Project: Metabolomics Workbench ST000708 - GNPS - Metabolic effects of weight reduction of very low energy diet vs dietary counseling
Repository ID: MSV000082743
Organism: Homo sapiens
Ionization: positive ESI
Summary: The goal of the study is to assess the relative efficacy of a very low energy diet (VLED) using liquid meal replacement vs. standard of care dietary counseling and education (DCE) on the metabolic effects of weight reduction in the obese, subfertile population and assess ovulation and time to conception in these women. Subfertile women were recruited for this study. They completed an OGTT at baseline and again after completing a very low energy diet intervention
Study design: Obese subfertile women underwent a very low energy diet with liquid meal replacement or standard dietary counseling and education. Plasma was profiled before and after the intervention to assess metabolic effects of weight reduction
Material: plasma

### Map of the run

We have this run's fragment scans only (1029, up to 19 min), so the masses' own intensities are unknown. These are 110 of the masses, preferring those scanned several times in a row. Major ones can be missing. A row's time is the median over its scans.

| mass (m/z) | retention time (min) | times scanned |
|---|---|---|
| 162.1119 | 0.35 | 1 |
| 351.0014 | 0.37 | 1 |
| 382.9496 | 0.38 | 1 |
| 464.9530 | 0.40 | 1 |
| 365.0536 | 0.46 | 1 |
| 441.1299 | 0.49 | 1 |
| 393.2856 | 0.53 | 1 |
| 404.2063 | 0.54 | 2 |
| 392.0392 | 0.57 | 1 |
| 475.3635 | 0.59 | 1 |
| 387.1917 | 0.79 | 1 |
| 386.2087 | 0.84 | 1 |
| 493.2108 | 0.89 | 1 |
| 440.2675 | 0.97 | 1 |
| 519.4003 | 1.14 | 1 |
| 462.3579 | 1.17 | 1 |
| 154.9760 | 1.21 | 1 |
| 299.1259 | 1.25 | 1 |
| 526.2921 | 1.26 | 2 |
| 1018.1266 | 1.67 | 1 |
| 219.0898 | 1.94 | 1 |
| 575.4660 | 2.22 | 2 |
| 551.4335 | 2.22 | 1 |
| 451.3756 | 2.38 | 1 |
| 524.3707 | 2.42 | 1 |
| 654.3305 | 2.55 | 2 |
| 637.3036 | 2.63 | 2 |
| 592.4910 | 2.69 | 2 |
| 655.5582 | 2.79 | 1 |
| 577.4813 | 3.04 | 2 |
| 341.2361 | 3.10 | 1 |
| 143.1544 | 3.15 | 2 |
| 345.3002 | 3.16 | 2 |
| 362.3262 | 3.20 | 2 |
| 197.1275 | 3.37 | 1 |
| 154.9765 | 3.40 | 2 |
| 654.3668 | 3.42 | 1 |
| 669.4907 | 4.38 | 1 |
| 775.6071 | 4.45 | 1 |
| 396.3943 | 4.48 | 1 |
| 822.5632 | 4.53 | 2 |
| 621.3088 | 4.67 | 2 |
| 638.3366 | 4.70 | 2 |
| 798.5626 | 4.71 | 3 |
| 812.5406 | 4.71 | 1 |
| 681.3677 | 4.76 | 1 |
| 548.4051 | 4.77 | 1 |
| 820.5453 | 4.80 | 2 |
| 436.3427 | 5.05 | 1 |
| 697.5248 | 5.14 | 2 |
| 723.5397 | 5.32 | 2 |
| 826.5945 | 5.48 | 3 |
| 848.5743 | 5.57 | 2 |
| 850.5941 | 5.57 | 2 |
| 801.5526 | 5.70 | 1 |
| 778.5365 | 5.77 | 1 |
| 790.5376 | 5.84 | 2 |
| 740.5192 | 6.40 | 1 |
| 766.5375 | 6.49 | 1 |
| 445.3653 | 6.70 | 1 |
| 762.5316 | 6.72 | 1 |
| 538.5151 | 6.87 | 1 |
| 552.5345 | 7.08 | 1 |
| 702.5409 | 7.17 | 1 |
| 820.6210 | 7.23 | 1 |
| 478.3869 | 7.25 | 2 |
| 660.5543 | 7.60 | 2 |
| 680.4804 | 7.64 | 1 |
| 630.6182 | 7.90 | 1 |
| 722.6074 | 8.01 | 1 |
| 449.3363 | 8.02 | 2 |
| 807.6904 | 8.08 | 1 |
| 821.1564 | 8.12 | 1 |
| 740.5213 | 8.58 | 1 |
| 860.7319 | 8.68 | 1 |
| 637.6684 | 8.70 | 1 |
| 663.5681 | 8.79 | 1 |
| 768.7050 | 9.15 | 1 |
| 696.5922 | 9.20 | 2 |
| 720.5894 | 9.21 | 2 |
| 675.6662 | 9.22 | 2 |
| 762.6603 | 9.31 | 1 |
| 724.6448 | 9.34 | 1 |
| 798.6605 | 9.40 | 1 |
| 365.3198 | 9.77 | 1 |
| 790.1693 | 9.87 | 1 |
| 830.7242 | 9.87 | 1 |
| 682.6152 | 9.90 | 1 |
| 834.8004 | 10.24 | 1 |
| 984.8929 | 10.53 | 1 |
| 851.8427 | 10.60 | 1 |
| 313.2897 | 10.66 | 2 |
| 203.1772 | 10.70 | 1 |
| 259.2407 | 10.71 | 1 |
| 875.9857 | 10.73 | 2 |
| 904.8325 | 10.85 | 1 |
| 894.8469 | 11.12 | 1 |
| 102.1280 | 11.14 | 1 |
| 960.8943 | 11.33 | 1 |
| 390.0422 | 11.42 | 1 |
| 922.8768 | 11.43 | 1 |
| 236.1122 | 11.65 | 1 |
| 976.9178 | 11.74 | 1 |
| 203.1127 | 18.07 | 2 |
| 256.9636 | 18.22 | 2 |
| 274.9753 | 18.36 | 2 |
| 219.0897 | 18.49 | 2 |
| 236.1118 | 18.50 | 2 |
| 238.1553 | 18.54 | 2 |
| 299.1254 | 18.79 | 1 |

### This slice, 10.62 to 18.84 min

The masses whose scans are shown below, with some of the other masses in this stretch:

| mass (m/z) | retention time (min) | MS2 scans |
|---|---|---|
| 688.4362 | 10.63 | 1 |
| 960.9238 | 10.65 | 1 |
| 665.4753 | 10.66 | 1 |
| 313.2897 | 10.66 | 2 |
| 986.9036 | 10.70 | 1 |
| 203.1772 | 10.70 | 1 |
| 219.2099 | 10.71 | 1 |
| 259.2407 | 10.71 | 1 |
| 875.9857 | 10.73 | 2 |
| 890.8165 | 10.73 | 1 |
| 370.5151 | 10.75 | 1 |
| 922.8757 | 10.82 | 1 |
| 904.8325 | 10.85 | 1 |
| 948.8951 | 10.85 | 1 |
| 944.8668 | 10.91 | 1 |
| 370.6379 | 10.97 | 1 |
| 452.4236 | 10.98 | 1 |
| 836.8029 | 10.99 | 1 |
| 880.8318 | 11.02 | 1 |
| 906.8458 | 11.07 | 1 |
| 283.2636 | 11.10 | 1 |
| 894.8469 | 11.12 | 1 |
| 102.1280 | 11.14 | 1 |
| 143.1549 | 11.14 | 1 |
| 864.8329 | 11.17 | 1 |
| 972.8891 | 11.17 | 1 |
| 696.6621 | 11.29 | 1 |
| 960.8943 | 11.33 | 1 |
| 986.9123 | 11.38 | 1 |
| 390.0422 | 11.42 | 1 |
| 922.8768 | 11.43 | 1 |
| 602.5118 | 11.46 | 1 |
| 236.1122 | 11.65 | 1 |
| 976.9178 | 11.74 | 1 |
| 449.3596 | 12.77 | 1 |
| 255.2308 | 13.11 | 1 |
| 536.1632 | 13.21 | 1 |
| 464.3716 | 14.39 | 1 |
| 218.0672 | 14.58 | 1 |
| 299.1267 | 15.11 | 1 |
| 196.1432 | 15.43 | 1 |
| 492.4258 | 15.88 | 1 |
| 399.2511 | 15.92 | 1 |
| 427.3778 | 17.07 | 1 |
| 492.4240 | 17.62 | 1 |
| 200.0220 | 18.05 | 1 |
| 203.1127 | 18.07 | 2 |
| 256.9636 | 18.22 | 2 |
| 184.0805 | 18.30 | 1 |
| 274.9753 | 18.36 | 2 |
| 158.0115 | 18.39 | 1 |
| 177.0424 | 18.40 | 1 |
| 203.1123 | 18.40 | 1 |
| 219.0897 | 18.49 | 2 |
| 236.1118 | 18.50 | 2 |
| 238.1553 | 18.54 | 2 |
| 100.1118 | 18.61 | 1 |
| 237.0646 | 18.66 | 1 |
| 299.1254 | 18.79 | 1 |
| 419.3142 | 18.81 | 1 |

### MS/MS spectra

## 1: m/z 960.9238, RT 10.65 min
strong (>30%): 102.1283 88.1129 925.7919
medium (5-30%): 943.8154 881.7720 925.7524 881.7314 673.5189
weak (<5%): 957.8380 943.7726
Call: Small ions: 102.1283 C6H16N+, 88.1129 C5H14N+. No confident formula. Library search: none.

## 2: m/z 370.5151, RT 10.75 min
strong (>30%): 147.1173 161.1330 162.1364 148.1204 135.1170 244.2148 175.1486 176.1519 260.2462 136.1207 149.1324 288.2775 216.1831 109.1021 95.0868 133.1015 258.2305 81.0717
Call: Small ions: 161.1330 C12H17+, 149.1324 C11H17+, 147.1173 C11H15+, 135.1170 C10H15+, 133.1015 C10H13+. No confident formula. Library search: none.

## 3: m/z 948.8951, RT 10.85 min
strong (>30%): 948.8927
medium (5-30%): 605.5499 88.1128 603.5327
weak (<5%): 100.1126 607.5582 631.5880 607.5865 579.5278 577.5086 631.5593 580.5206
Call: The ion is C60H118NO6+. Class: Glycerolipids.
Fragment ions:
- 577.5086: C36H67NO4+•
- 605.5499: C39H73O4+
- 631.5880: C38H79O6+
- 948.8927: C60H118NO6+ precursor

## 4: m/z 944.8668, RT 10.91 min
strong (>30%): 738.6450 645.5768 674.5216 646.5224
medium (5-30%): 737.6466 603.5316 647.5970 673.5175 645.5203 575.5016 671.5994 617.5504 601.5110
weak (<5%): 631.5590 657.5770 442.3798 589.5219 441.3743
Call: triacylglycerol; TG 57:3; C60H110O6; [M+NH4]+. Only the total of carbons and double bonds is known.
Fragment ions:
- 575.5016: C37H67O4+
- 589.5219: C38H69O4+
- 603.5316: C39H71O4+
- 617.5504: C40H73O4+
- 647.5970: C42H79O4+
- 671.5994: C44H79O4+

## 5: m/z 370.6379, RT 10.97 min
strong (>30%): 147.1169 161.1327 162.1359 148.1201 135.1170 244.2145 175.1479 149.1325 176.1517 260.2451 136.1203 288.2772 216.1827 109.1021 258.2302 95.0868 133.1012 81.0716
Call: Small ions: 161.1327 C12H17+, 149.1325 C11H17+, 147.1169 C11H15+, 135.1170 C10H15+, 133.1012 C10H13+. No confident formula. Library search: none.

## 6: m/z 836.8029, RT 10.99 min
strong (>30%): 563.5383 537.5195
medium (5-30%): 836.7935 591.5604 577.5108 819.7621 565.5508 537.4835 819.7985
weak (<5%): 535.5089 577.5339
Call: The ion is C53H106NO5+.
Fragment ions:
- 535.5089: C35H67O3+
- 563.5383: C37H71O3+

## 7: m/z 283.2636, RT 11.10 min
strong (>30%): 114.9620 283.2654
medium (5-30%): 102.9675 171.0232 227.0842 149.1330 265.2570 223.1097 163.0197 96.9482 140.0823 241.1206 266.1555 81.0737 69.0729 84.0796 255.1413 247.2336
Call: No confident formula. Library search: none.

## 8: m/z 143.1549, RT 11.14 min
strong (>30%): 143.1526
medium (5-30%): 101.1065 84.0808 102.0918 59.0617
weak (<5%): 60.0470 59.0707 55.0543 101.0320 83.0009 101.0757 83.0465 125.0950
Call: Precursor loses C3H9N to 84.0808. Small ions: 101.1065 C5H13N2+, 84.0808 C5H10N+, 55.0543 C4H7+. Commonly read as 84.0808 (lysine or pipecolate immonium), though other structures fit. No confident formula. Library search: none.

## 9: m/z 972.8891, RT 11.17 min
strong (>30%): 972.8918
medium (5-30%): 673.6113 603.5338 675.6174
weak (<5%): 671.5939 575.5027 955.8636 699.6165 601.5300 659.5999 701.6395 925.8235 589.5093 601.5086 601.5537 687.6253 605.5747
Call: The ion is C62H118NO6+.
Fragment ions:
- 575.5027: C37H67O4+
- 601.5537: C40H73O3+
- 603.5338: C39H71O4+
- 659.5999: C43H79O4+
- 671.5939: C44H79O4+
- 673.6113: C44H81O4+
- 675.6174: C43H81NO4+•
- 699.6165: C45H81NO4+•
- 955.8636: C62H115O6+ (NH3 lost)
- 972.8918: C62H118NO6+ precursor

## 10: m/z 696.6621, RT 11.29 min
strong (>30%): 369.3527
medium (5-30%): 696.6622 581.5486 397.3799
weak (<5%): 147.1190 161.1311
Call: Fragments are those of a cholesteryl ester. Mass fits CE 20:1, C47H82O2, as [M+NH4]+.
Fragment ions:
- 369.3527: C27H45+
- 696.6622: C47H86NO2+ precursor

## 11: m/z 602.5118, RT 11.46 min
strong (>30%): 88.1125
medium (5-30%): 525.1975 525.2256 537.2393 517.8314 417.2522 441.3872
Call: Small ions: 88.1125 C5H14N+. Candidate ion formulas, none certain: C38H68NO4+ 0.09. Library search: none.

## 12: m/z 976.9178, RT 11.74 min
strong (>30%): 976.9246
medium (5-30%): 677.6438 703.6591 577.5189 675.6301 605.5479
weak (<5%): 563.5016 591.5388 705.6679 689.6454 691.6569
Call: Ion C62H122NO6+, likely [M+NH4]+ of C62H118O6; structure open.
Fragment ions:
- 563.5016: C36H67O4+
- 577.5189: C37H69O4+
- 605.5479: C39H73O4+
- 675.6301: C44H83O4+
- 677.6438: C44H85O4+
- 689.6454: C45H85O4+
- 691.6569: C45H87O4+
- 703.6591: C46H87O4+
- 976.9246: C62H122NO6+ precursor

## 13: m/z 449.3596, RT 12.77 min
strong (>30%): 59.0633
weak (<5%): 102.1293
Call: Best ion formula, uncertain: C26H50NaO4+. This ion alone may not settle the call.

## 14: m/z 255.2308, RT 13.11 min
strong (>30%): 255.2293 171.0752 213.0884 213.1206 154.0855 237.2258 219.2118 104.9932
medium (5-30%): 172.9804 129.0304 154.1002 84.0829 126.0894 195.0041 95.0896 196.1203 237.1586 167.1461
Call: No confident formula. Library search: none.

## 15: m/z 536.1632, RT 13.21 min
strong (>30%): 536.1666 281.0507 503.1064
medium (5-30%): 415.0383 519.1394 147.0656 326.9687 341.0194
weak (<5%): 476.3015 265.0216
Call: Likely siloxane background ion.

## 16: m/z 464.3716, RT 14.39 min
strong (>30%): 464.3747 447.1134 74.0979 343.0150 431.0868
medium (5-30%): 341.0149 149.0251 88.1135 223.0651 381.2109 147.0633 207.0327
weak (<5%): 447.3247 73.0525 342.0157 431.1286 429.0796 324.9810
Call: Best ion formula, uncertain: C28H50NO4+. This scan alone may not settle the call. Some main peaks are unassigned, so the spectrum may be mixed.

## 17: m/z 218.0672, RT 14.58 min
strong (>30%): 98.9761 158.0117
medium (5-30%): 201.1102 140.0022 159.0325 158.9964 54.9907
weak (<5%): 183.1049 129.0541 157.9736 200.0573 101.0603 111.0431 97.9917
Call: Probably not a sample metabolite as such: calcium adduct ion, CaC5H17NO4Na+.

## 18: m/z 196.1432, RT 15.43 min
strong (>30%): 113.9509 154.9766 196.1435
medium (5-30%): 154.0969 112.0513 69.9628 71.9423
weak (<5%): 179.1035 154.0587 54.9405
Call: Precursor loses C3H6 to 154.0969. Small ions: 154.0969 C7H12N3O+. No confident formula. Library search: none.

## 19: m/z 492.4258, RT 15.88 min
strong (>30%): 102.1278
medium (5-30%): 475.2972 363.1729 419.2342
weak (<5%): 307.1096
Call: Small ions: 102.1278 C6H16N+. Candidate ion formulas, none certain: C27H58NO6+ 0.35. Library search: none.

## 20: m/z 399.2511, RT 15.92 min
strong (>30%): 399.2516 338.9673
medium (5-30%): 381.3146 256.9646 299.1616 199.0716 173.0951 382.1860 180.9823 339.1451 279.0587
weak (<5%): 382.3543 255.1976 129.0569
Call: Best ion formula, uncertain: C18H40O7P+.

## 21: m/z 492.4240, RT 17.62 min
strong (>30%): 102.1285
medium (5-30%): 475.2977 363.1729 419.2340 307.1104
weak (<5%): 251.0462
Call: Small ions: 102.1285 C6H16N+. Candidate ion formulas, none certain: C27H58NO6+ 0.16. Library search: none.

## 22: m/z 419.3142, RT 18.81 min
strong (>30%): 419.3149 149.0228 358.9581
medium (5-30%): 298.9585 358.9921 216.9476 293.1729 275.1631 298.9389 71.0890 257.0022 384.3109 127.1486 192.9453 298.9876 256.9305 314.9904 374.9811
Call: Best ion formula, uncertain: C26H43O4+.

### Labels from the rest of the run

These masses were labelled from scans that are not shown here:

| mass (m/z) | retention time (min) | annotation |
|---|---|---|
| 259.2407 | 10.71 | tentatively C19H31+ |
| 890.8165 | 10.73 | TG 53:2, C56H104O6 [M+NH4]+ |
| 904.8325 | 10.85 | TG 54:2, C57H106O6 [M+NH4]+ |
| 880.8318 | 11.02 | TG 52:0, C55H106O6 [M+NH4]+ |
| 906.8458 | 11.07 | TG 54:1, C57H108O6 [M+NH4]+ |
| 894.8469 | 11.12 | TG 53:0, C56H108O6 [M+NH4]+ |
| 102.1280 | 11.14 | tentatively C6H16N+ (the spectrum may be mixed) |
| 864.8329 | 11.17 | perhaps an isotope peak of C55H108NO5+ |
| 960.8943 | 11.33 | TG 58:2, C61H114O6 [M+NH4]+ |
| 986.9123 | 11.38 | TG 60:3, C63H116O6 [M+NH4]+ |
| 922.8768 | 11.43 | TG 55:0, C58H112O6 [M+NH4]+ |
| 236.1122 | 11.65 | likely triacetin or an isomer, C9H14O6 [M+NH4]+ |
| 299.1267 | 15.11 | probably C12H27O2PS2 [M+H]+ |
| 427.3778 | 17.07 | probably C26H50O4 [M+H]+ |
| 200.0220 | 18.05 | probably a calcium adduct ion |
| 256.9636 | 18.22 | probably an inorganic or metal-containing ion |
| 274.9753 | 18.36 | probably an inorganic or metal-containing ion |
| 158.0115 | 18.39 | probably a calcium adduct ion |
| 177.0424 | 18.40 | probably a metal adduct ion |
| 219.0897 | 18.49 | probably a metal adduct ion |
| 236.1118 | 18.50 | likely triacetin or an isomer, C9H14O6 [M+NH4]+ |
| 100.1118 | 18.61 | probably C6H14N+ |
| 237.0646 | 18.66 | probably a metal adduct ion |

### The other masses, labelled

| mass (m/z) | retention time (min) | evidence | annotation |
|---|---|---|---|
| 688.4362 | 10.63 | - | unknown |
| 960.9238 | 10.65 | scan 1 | unknown |
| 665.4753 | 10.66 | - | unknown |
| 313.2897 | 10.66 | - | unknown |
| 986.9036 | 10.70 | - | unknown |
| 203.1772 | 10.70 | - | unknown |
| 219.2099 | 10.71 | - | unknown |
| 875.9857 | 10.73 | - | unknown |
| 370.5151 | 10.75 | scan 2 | unknown |
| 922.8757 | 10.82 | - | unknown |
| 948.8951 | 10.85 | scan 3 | C60H118NO6+ |
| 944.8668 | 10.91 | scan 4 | TG 57:3, C60H110O6 [M+NH4]+ |
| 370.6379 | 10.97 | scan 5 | unknown |
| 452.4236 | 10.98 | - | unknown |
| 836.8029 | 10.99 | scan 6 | C53H106NO5+ |
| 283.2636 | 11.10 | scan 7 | unknown |
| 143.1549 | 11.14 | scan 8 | unknown |
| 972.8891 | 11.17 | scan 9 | C62H118NO6+ |
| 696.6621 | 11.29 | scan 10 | CE 20:1, C47H82O2 [M+NH4]+ |
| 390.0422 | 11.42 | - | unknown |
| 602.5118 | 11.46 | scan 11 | unknown |
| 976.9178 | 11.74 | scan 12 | probably C62H118O6 [M+NH4]+ |
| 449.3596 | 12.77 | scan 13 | tentatively C26H50NaO4+ |
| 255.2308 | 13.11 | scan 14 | unknown |
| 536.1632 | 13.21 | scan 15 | probably a siloxane background ion |
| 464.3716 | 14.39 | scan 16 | tentatively C28H50NO4+ (the spectrum may be mixed) |
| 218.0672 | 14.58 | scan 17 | probably a calcium adduct ion |
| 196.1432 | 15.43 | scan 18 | unknown |
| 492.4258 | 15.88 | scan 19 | unknown |
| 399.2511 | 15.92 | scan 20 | tentatively C18H40O7P+ |
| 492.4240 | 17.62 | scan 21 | unknown |
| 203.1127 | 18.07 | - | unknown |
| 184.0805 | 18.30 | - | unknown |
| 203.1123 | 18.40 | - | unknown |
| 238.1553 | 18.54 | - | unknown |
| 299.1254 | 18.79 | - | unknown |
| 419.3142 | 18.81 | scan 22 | tentatively C26H43O4+ |